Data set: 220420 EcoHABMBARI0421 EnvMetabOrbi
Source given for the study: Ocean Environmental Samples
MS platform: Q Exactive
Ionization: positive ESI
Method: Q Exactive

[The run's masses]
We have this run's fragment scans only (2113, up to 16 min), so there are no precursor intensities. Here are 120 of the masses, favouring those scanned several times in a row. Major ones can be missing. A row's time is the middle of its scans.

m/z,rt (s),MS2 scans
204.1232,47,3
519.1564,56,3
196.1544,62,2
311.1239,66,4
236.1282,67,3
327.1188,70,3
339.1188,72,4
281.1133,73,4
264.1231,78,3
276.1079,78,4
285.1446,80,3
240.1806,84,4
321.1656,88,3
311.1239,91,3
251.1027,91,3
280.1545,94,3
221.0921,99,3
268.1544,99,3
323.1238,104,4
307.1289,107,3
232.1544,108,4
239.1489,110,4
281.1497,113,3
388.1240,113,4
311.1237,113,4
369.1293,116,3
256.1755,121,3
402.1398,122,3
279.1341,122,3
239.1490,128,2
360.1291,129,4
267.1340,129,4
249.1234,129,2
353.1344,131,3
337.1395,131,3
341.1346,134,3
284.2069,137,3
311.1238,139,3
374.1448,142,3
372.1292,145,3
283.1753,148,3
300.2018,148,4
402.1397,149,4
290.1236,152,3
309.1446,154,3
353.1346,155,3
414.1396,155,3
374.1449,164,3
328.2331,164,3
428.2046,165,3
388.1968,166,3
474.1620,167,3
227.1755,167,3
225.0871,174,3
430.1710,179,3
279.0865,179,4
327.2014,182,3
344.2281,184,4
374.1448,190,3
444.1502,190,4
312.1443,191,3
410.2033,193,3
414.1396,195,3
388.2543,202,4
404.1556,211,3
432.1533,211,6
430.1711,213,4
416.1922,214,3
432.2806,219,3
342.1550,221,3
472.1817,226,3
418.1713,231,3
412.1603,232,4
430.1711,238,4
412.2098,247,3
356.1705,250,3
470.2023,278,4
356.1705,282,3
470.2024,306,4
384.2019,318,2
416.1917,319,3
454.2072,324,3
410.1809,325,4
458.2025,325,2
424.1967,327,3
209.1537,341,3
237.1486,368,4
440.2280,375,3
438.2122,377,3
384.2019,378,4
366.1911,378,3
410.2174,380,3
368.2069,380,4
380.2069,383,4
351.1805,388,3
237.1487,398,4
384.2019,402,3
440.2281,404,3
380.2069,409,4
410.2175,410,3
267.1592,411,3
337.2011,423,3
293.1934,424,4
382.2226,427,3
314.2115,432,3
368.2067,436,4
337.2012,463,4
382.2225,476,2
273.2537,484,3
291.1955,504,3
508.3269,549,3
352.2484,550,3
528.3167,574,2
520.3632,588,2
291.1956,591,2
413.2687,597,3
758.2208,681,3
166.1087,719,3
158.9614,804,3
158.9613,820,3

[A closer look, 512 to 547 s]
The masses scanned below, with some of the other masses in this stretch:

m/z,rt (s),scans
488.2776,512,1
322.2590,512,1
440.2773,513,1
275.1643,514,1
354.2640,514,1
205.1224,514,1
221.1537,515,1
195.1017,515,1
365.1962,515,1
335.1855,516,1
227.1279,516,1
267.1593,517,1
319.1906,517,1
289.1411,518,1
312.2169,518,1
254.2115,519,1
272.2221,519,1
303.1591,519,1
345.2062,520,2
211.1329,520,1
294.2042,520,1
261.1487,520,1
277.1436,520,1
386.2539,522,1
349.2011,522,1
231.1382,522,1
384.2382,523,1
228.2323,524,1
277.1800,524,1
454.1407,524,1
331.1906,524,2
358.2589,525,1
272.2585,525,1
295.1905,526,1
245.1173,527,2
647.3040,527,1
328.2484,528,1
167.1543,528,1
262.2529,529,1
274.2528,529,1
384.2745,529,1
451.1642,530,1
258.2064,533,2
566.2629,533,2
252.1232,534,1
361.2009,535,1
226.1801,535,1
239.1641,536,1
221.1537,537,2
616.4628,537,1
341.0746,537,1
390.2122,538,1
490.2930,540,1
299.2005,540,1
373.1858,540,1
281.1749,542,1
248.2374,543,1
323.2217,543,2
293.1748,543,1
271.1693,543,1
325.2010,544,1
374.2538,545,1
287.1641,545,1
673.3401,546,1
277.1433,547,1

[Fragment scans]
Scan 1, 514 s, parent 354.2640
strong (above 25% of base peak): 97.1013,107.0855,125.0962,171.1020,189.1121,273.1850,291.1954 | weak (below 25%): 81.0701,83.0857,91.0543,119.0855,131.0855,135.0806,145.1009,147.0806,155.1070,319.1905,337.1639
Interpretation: Ion C20H36NO4+, likely [M+NH4]+ of C20H32O4; structure open. Estimated probability 0.76.
Assigned peaks: m/z 81.0701 C6H9+; m/z 83.0857 C6H11+; m/z 91.0543 C7H7+; m/z 97.1013 C7H13+; m/z 107.0855 C8H11+; m/z 119.0855 C9H11+; m/z 125.0962 C8H13O+; m/z 131.0855 C10H11+; m/z 135.0806 C9H11O+; m/z 145.1009 C11H13+; m/z 147.0806 C10H11O+; m/z 155.1070 C9H15O2+; m/z 171.1020 C9H15O3+; m/z 189.1121 C9H17O4+; m/z 273.1850 C18H25O2+; m/z 291.1954 C18H27O3+

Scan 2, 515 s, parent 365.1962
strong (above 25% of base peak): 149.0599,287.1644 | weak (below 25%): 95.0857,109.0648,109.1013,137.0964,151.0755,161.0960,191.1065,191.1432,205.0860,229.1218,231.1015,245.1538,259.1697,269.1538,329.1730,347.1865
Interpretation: Ion C20H29O6+, likely [M+H]+ of C20H28O6; structure open. Estimated probability 0.95.
Assigned peaks: m/z 95.0857 C7H11+; m/z 109.0648 C7H9O+; m/z 109.1013 C8H13+; m/z 137.0964 C9H13O+; m/z 149.0599 C9H9O2+; m/z 151.0755 C9H11O2+; m/z 161.0960 C11H13O+; m/z 191.1065 C12H15O2+; m/z 191.1432 C13H19O+; m/z 205.0860 C12H13O3+; m/z 229.1218 C15H17O2+; m/z 231.1015 C14H15O3+; m/z 245.1538 C16H21O2+; m/z 259.1697 C17H23O2+; m/z 269.1538 C18H21O2+; m/z 287.1644 C18H23O3+; m/z 347.1865 C20H27O5+
Candidates for C20H28O6 [M+H]+, with the chance of each: CC(=O)OC1CCC(C)(C)C2(O)C(O)C3C(=O)C4=C(CC3CC12)OCC4, p=10%; COC(=O)C1(C)CCCC2(C)C1CCC1(O)OC12CCC1=CCOC1=O, p=4%; none of these, p=86%

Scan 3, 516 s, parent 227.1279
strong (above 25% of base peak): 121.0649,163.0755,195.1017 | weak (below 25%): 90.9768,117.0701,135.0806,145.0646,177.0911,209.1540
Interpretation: Ion C12H19O4+, likely [M+H]+ of C12H18O4; structure open. Estimated probability 0.98.
Assigned peaks: m/z 121.0649 C8H9O+; m/z 135.0806 C9H11O+; m/z 163.0755 C10H11O2+; m/z 177.0911 C11H13O2+; m/z 195.1017 C11H15O3+

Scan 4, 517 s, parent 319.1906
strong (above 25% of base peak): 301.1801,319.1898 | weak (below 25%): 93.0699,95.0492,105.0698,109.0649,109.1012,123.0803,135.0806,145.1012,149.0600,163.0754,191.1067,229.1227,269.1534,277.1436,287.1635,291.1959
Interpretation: Ion formula C19H27O4+; adduct and structure open. Estimated probability 0.99.
Assigned peaks: m/z 93.0699 C7H9+; m/z 95.0492 C6H7O+; m/z 105.0698 C8H9+; m/z 109.0649 C7H9O+; m/z 109.1012 C8H13+; m/z 123.0803 C8H11O+; m/z 135.0806 C9H11O+; m/z 145.1012 C11H13+; m/z 149.0600 C9H9O2+; m/z 163.0754 C10H11O2+; m/z 191.1067 C12H15O2+; m/z 229.1227 C15H17O2+; m/z 269.1534 C18H21O2+; m/z 277.1436 C16H21O4+; m/z 287.1635 C18H23O3+; m/z 291.1959 C18H27O3+; m/z 301.1801 C19H25O3+; m/z 319.1898 C19H27O4+ precursor

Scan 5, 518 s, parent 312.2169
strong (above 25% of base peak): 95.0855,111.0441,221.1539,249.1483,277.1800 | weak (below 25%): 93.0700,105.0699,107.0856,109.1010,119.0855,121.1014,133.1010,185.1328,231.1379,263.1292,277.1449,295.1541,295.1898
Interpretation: Ion C17H30NO4+, likely [M+NH4]+ of C17H26O4; structure open. Estimated probability 0.84.
Assigned peaks: m/z 93.0700 C7H9+; m/z 95.0855 C7H11+; m/z 105.0699 C8H9+; m/z 107.0856 C8H11+; m/z 109.1010 C8H13+; m/z 111.0441 C6H7O2+; m/z 119.0855 C9H11+; m/z 121.1014 C9H13+; m/z 133.1010 C10H13+; m/z 185.1328 C14H17+; m/z 221.1539 C14H21O2+; m/z 231.1379 C15H19O2+; m/z 249.1483 C15H21O3+; m/z 277.1800 C17H25O3+; m/z 295.1898 C17H27O4+

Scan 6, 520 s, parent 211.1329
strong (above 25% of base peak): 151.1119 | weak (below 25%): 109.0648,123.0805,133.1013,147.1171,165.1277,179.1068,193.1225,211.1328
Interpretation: Ion C12H19O3+, likely [M+H]+ of C12H18O3; structure open. Estimated probability 0.92.
Assigned peaks: m/z 123.0805 C8H11O+; m/z 133.1013 C10H13+; m/z 151.1119 C10H15O+; m/z 165.1277 C11H17O+; m/z 179.1068 C11H15O2+; m/z 193.1225 C12H17O2+; m/z 211.1328 C12H19O3+ precursor
Candidates for C12H18O3 [M+H]+, with the chance of each: Jasmonic acid, CCC=CCC1C(=O)CCC1CC(=O)O, p=21%; CCCc1oc(CCC(=O)O)c(C)c1C (in silico), p=9%; none of these, p=70%

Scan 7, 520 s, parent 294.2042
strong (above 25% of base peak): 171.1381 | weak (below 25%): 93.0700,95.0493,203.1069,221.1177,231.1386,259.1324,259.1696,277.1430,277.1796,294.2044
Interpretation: Ion C15H29NNaO3+, likely [M+Na]+ of C15H29NO3; structure open. Another ion of the same compound would help confirm this. Estimated probability 0.92.
Assigned peaks: m/z 95.0493 C6H7O+; m/z 171.1381 C10H19O2+; m/z 294.2044 C15H29NNaO3+ precursor

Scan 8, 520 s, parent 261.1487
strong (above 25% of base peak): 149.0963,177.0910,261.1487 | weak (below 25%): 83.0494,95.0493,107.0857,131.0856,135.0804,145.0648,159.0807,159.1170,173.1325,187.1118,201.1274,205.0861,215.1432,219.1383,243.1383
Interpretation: Ion formula C16H21O3+; adduct and structure open. Estimated probability 1.00.
Assigned peaks: m/z 83.0494 C5H7O+; m/z 95.0493 C6H7O+; m/z 107.0857 C8H11+; m/z 131.0856 C10H11+; m/z 135.0804 C9H11O+; m/z 145.0648 C10H9O+; m/z 149.0963 C10H13O+; m/z 159.0807 C11H11O+; m/z 159.1170 C12H15+; m/z 173.1325 C13H17+; m/z 177.0910 C11H13O2+; m/z 187.1118 C13H15O+; m/z 201.1274 C14H17O+; m/z 205.0861 C12H13O3+; m/z 215.1432 C15H19O+; m/z 219.1383 C14H19O2+; m/z 243.1383 C16H19O2+; m/z 261.1487 C16H21O3+ precursor

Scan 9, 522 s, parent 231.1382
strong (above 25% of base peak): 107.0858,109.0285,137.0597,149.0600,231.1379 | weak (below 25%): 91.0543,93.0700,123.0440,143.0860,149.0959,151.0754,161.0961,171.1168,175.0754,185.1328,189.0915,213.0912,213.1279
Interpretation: Ion formula C15H19O2+; adduct and structure open. Estimated probability 1.00.
Assigned peaks: m/z 91.0543 C7H7+; m/z 93.0700 C7H9+; m/z 107.0858 C8H11+; m/z 109.0285 C6H5O2+; m/z 123.0440 C7H7O2+; m/z 137.0597 C8H9O2+; m/z 143.0860 C11H11+; m/z 149.0600 C9H9O2+; m/z 149.0959 C10H13O+; m/z 151.0754 C9H11O2+; m/z 161.0961 C11H13O+; m/z 171.1168 C13H15+; m/z 175.0754 C11H11O2+; m/z 185.1328 C14H17+; m/z 189.0915 C12H13O2+; m/z 213.1279 C15H17O+; m/z 231.1379 C15H19O2+ precursor

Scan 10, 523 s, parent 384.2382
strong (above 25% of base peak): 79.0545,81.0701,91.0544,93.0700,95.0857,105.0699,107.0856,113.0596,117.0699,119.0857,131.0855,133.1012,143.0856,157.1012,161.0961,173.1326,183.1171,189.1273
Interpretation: Ion C20H34NO6+, likely [M+NH4]+ of C20H30O6; structure open. Estimated probability 0.96.
Assigned peaks: m/z 79.0545 C6H7+; m/z 81.0701 C6H9+; m/z 91.0544 C7H7+; m/z 93.0700 C7H9+; m/z 95.0857 C7H11+; m/z 105.0699 C8H9+; m/z 107.0856 C8H11+; m/z 113.0596 C6H9O2+; m/z 117.0699 C9H9+; m/z 119.0857 C9H11+; m/z 131.0855 C10H11+; m/z 133.1012 C10H13+; m/z 143.0856 C11H11+; m/z 157.1012 C12H13+; m/z 161.0961 C11H13O+; m/z 173.1326 C13H17+; m/z 183.1171 C14H15+; m/z 189.1273 C13H17O+

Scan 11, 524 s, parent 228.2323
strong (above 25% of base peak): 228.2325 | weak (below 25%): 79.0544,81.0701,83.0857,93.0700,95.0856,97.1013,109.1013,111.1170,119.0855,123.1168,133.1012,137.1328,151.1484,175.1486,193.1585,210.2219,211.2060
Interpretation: Ion C14H30NO+, likely [M+H]+ of C14H29NO; structure open. Estimated probability 0.85.
Assigned peaks: m/z 79.0544 C6H7+; m/z 81.0701 C6H9+; m/z 83.0857 C6H11+; m/z 93.0700 C7H9+; m/z 95.0856 C7H11+; m/z 97.1013 C7H13+; m/z 109.1013 C8H13+; m/z 111.1170 C8H15+; m/z 123.1168 C9H15+; m/z 151.1484 C11H19+; m/z 210.2219 C14H28N+; m/z 211.2060 C14H27O+; m/z 228.2325 C14H30NO+ precursor

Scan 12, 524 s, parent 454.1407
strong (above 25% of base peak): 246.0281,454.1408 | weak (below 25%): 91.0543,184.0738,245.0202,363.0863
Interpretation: By mass alone: 91.0543 C7H7+. Commonly read as 91.0543 (benzyl or tropylium), though other structures fit. Formula candidates: C21H25N3NaO5S+ 0.30. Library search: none.

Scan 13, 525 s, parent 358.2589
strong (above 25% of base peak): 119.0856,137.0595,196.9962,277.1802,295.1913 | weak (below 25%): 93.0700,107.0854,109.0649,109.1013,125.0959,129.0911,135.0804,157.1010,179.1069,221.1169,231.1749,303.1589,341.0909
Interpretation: Ion C19H36NO5+, likely [M+NH4]+ of C19H32O5; structure open. Estimated probability 0.96.
Assigned peaks: m/z 93.0700 C7H9+; m/z 107.0854 C8H11+; m/z 109.0649 C7H9O+; m/z 109.1013 C8H13+; m/z 119.0856 C9H11+; m/z 125.0959 C8H13O+; m/z 129.0911 C7H13O2+; m/z 135.0804 C9H11O+; m/z 137.0595 C8H9O2+; m/z 157.1010 C12H13+; m/z 179.1069 C11H15O2+; m/z 231.1749 C16H23O+; m/z 277.1802 C17H25O3+; m/z 295.1913 C17H27O4+

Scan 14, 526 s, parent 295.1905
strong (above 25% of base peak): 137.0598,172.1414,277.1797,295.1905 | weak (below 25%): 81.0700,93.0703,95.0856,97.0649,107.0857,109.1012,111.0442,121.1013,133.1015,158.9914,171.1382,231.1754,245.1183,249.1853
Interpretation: Ion C17H27O4+, likely [M+H]+ of C17H26O4; structure open. Estimated probability 0.73.
Assigned peaks: m/z 81.0700 C6H9+; m/z 93.0703 C7H9+; m/z 95.0856 C7H11+; m/z 97.0649 C6H9O+; m/z 107.0857 C8H11+; m/z 109.1012 C8H13+; m/z 111.0442 C6H7O2+; m/z 121.1013 C9H13+; m/z 133.1015 C10H13+; m/z 137.0598 C8H9O2+; m/z 171.1382 C10H19O2+; m/z 231.1754 C16H23O+; m/z 249.1853 C16H25O2+; m/z 277.1797 C17H25O3+; m/z 295.1905 C17H27O4+ precursor

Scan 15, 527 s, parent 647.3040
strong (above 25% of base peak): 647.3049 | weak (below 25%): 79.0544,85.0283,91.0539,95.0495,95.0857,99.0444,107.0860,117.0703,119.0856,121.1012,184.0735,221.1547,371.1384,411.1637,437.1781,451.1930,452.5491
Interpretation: By mass alone: 121.1012 C9H13+, 119.0856 C9H11+, 117.0703 C9H9+, 107.0860 C8H11+, 99.0444 C5H7O2+, 95.0857 C7H11+, 95.0495 C6H7O+, 91.0539 C7H7+, 85.0283 C4H5O2+, 79.0544 C6H7+. Commonly read as 91.0539 (benzyl or tropylium), though other structures fit. Formula: undetermined. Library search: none.

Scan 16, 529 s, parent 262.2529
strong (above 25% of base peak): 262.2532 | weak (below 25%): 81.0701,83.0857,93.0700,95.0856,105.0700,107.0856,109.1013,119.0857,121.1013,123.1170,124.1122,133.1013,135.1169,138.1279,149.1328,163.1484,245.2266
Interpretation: Ion formula C18H32N+; adduct and structure open. Estimated probability 1.00.
Assigned peaks: m/z 81.0701 C6H9+; m/z 83.0857 C6H11+; m/z 93.0700 C7H9+; m/z 95.0856 C7H11+; m/z 105.0700 C8H9+; m/z 107.0856 C8H11+; m/z 109.1013 C8H13+; m/z 119.0857 C9H11+; m/z 121.1013 C9H13+; m/z 123.1170 C9H15+; m/z 124.1122 C8H14N+; m/z 133.1013 C10H13+; m/z 135.1169 C10H15+; m/z 138.1279 C9H16N+; m/z 149.1328 C11H17+; m/z 163.1484 C12H19+; m/z 245.2266 C18H29+; m/z 262.2532 C18H32N+ precursor

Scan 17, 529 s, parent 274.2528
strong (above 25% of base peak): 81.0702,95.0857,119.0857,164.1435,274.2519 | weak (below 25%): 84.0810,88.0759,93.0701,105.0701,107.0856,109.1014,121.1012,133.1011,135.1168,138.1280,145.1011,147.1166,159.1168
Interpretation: Ion C19H32N+, likely [M+H]+ of C19H31N; structure open. Estimated probability 0.75.
Assigned peaks: m/z 81.0702 C6H9+; m/z 84.0810 C5H10N+; m/z 93.0701 C7H9+; m/z 95.0857 C7H11+; m/z 105.0701 C8H9+; m/z 107.0856 C8H11+; m/z 109.1014 C8H13+; m/z 119.0857 C9H11+; m/z 121.1012 C9H13+; m/z 133.1011 C10H13+; m/z 135.1168 C10H15+; m/z 138.1280 C9H16N+; m/z 145.1011 C11H13+; m/z 147.1166 C11H15+; m/z 159.1168 C12H15+; m/z 164.1435 C11H18N+; m/z 274.2519 C19H32N+ precursor

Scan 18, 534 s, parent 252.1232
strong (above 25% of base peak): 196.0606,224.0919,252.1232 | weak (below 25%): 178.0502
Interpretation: Ion formula C13H18NO4+; adduct and structure open. Estimated probability 1.00. Class: Pyridines and derivatives.
Assigned peaks: m/z 196.0606 C9H10NO4+; m/z 224.0919 C11H14NO4+; m/z 252.1232 C13H18NO4+ precursor

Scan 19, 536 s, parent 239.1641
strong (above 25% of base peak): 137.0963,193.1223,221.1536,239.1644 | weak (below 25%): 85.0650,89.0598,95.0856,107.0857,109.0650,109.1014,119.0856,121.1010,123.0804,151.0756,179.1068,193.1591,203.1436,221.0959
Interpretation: Ion formula C14H23O3+; adduct and structure open. Estimated probability 1.00.
Assigned peaks: m/z 85.0650 C5H9O+; m/z 95.0856 C7H11+; m/z 107.0857 C8H11+; m/z 109.0650 C7H9O+; m/z 109.1014 C8H13+; m/z 119.0856 C9H11+; m/z 121.1010 C9H13+; m/z 123.0804 C8H11O+; m/z 137.0963 C9H13O+; m/z 151.0756 C9H11O2+; m/z 179.1068 C11H15O2+; m/z 193.1223 C12H17O2+; m/z 193.1591 C13H21O+; m/z 203.1436 C14H19O+; m/z 221.1536 C14H21O2+; m/z 239.1644 C14H23O3+ precursor

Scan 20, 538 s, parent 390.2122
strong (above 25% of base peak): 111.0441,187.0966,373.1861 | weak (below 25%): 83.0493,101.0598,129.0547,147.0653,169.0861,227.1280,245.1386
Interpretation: Ion formula C18H32NO8+; adduct and structure open. Estimated probability 1.00.
Assigned peaks: m/z 83.0493 C5H7O+; m/z 101.0598 C5H9O2+; m/z 111.0441 C6H7O2+; m/z 129.0547 C6H9O3+; m/z 169.0861 C9H13O3+; m/z 187.0966 C9H15O4+; m/z 227.1280 C12H19O4+; m/z 245.1386 C12H21O5+; m/z 373.1861 C18H29O8+

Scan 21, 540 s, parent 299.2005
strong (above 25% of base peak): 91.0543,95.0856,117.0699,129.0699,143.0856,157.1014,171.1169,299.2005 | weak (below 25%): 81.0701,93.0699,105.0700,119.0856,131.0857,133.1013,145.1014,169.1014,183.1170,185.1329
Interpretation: Ion formula C20H27O2+; adduct and structure open. Estimated probability 1.00.
Assigned peaks: m/z 81.0701 C6H9+; m/z 91.0543 C7H7+; m/z 93.0699 C7H9+; m/z 95.0856 C7H11+; m/z 105.0700 C8H9+; m/z 117.0699 C9H9+; m/z 119.0856 C9H11+; m/z 129.0699 C10H9+; m/z 131.0857 C10H11+; m/z 133.1013 C10H13+; m/z 143.0856 C11H11+; m/z 145.1014 C11H13+; m/z 157.1014 C12H13+; m/z 169.1014 C13H13+; m/z 171.1169 C13H15+; m/z 183.1170 C14H15+; m/z 185.1329 C14H17+; m/z 299.2005 C20H27O2+ precursor

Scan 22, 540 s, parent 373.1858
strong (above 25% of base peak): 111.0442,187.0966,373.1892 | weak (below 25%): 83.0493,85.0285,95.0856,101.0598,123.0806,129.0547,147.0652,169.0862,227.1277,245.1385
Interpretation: Ion formula C18H29O8+; adduct and structure open. Estimated probability 0.96.
Assigned peaks: m/z 83.0493 C5H7O+; m/z 95.0856 C7H11+; m/z 101.0598 C5H9O2+; m/z 111.0442 C6H7O2+; m/z 129.0547 C6H9O3+; m/z 147.0652 C6H11O4+; m/z 169.0862 C9H13O3+; m/z 187.0966 C9H15O4+; m/z 227.1277 C12H19O4+; m/z 245.1385 C12H21O5+; m/z 373.1892 C18H29O8+ precursor

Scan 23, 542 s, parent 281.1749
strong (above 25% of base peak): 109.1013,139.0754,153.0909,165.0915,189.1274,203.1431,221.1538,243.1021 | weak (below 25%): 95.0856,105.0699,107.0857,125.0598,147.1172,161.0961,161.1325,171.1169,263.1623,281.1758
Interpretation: Ion C16H25O4+, likely [M+H]+ of C16H24O4; structure open. Estimated probability 0.93.
Assigned peaks: m/z 95.0856 C7H11+; m/z 105.0699 C8H9+; m/z 107.0857 C8H11+; m/z 109.1013 C8H13+; m/z 125.0598 C7H9O2+; m/z 139.0754 C8H11O2+; m/z 147.1172 C11H15+; m/z 153.0909 C9H13O2+; m/z 161.0961 C11H13O+; m/z 161.1325 C12H17+; m/z 165.0915 C10H13O2+; m/z 171.1169 C13H15+; m/z 189.1274 C13H17O+; m/z 203.1431 C14H19O+; m/z 221.1538 C14H21O2+; m/z 281.1758 C16H25O4+ precursor

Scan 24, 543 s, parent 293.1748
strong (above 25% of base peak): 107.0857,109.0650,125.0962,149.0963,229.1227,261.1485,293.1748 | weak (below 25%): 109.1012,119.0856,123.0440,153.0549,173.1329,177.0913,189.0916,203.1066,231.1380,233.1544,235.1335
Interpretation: Ion formula C17H25O4+; adduct and structure open. Estimated probability 1.00.
Assigned peaks: m/z 107.0857 C8H11+; m/z 109.0650 C7H9O+; m/z 109.1012 C8H13+; m/z 119.0856 C9H11+; m/z 123.0440 C7H7O2+; m/z 125.0962 C8H13O+; m/z 149.0963 C10H13O+; m/z 153.0549 C8H9O3+; m/z 173.1329 C13H17+; m/z 177.0913 C11H13O2+; m/z 189.0916 C12H13O2+; m/z 203.1066 C13H15O2+; m/z 229.1227 C15H17O2+; m/z 231.1380 C15H19O2+; m/z 233.1544 C15H21O2+; m/z 235.1335 C14H19O3+; m/z 261.1485 C16H21O3+; m/z 293.1748 C17H25O4+ precursor

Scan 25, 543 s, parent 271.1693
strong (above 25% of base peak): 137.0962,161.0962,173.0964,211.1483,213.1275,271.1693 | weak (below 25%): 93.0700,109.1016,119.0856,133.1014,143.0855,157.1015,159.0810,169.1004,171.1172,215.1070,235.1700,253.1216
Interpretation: Ion formula C18H23O2+; adduct and structure open. Estimated probability 1.00.
Assigned peaks: m/z 93.0700 C7H9+; m/z 109.1016 C8H13+; m/z 119.0856 C9H11+; m/z 133.1014 C10H13+; m/z 137.0962 C9H13O+; m/z 143.0855 C11H11+; m/z 157.1015 C12H13+; m/z 159.0810 C11H11O+; m/z 161.0962 C11H13O+; m/z 169.1004 C13H13+; m/z 171.1172 C13H15+; m/z 173.0964 C12H13O+; m/z 211.1483 C16H19+; m/z 213.1275 C15H17O+; m/z 215.1070 C14H15O2+; m/z 271.1693 C18H23O2+ precursor

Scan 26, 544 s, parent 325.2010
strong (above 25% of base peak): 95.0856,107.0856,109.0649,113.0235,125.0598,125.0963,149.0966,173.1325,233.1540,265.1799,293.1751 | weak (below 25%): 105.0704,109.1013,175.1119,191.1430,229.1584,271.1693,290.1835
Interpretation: Ion C18H29O5+, likely [M+H]+ of C18H28O5; structure open. Estimated probability 0.89.
Assigned peaks: m/z 95.0856 C7H11+; m/z 105.0704 C8H9+; m/z 107.0856 C8H11+; m/z 109.0649 C7H9O+; m/z 109.1013 C8H13+; m/z 113.0235 C5H5O3+; m/z 125.0598 C7H9O2+; m/z 125.0963 C8H13O+; m/z 149.0966 C10H13O+; m/z 173.1325 C13H17+; m/z 175.1119 C12H15O+; m/z 191.1430 C13H19O+; m/z 229.1584 C16H21O+; m/z 233.1540 C15H21O2+; m/z 265.1799 C16H25O3+; m/z 271.1693 C18H23O2+; m/z 293.1751 C17H25O4+

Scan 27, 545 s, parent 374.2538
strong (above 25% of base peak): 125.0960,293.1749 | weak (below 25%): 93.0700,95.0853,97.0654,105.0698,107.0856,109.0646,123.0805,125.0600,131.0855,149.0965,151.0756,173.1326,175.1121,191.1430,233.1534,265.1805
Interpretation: Tentative composition C19H36NO6+. Estimated probability 0.60.
Assigned peaks: m/z 93.0700 C7H9+; m/z 95.0853 C7H11+; m/z 97.0654 C6H9O+; m/z 105.0698 C8H9+; m/z 107.0856 C8H11+; m/z 109.0646 C7H9O+; m/z 123.0805 C8H11O+; m/z 125.0600 C7H9O2+; m/z 125.0960 C8H13O+; m/z 131.0855 C10H11+; m/z 149.0965 C10H13O+; m/z 151.0756 C9H11O2+; m/z 173.1326 C13H17+; m/z 175.1121 C12H15O+; m/z 191.1430 C13H19O+; m/z 265.1805 C16H25O3+; m/z 293.1749 C17H25O4+

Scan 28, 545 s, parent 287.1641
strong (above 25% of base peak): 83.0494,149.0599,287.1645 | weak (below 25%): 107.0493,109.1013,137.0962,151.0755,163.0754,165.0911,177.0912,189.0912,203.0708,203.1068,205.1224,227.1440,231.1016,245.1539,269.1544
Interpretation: Ion formula C18H23O3+; adduct and structure open. Estimated probability 1.00.
Assigned peaks: m/z 83.0494 C5H7O+; m/z 107.0493 C7H7O+; m/z 109.1013 C8H13+; m/z 137.0962 C9H13O+; m/z 149.0599 C9H9O2+; m/z 151.0755 C9H11O2+; m/z 163.0754 C10H11O2+; m/z 177.0912 C11H13O2+; m/z 189.0912 C12H13O2+; m/z 203.0708 C12H11O3+; m/z 203.1068 C13H15O2+; m/z 205.1224 C13H17O2+; m/z 227.1440 C16H19O+; m/z 231.1016 C14H15O3+; m/z 245.1539 C16H21O2+; m/z 269.1544 C18H21O2+; m/z 287.1645 C18H23O3+ precursor

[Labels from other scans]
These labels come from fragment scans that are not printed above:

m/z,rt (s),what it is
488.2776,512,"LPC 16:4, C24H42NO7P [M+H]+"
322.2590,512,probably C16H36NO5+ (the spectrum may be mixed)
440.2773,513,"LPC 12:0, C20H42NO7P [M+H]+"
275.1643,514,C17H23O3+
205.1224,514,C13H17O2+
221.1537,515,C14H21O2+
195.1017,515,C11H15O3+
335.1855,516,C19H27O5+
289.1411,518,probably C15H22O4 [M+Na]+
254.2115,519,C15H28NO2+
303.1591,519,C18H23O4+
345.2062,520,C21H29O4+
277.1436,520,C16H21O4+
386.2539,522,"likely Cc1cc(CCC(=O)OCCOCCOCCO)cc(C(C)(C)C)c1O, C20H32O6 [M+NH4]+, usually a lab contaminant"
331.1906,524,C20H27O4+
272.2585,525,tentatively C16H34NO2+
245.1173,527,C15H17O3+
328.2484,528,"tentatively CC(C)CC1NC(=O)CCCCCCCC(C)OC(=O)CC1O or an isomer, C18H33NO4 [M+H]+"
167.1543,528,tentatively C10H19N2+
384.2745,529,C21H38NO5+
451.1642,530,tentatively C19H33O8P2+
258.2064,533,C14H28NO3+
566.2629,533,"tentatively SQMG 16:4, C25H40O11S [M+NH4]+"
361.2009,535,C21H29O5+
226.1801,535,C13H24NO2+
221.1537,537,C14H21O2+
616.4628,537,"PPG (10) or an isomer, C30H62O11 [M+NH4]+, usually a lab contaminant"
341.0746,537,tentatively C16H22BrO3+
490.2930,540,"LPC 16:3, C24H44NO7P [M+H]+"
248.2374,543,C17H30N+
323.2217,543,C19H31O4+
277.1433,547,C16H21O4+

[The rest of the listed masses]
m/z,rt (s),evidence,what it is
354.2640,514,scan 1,probably C20H32O4 [M+NH4]+
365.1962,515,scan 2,probably C20H28O6 [M+H]+
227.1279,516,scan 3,probably C12H18O4 [M+H]+
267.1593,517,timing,probably [M+H]+ of the molecule that gives 289.1411 (C15H22O4)
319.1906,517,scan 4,C19H27O4+
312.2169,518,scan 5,probably C17H26O4 [M+NH4]+
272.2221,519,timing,probably [M+H]+ of the molecule that gives 294.2042 (C15H29NO3)
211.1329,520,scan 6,probably C12H18O3 [M+H]+
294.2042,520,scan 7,probably C15H29NO3 [M+Na]+
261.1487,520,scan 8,C16H21O3+
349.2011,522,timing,probably [M+H-H2O]+ of the molecule that gives 384.2382 (C20H30O6)
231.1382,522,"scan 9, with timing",probably [M+H-2H2O]+ of the molecule that gives 289.1411 (C15H22O4)
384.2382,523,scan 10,probably C20H30O6 [M+NH4]+
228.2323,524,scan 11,probably C14H29NO [M+H]+
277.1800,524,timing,probably [M+H-H2O]+ of the molecule that gives 295.1905 (C17H26O4)
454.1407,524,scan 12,unassigned
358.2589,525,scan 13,probably C19H32O5 [M+NH4]+
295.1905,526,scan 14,probably C17H26O4 [M+H]+
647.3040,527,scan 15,unassigned
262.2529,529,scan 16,C18H32N+
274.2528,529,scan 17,probably C19H31N [M+H]+
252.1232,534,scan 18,C13H18NO4+
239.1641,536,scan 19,C14H23O3+
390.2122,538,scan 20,C18H32NO8+
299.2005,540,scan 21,C20H27O2+
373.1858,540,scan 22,C18H29O8+
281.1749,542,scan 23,probably C16H24O4 [M+H]+
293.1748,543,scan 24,C17H25O4+
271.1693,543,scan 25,C18H23O2+
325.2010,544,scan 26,probably C18H28O5 [M+H]+
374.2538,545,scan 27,tentatively C19H36NO6+
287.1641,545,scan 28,C18H23O3+
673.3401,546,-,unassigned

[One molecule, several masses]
- At 518 s, 3 masses probably come from one molecule, C15H22O4: 289.1411 [M+Na]+, 267.1593 [M+H]+ and 231.1382 [M+H-2H2O]+.
- At 520 s, 2 masses probably come from one molecule, C15H29NO3: 294.2042 [M+Na]+ and 272.2221 [M+H]+.
- At 523 s, 2 masses probably come from one molecule, C20H30O6: 384.2382 [M+NH4]+ and 349.2011 [M+H-H2O]+.
- At 526 s, 2 masses probably come from one molecule, C17H26O4: 295.1905 [M+H]+ and 277.1800 [M+H-H2O]+.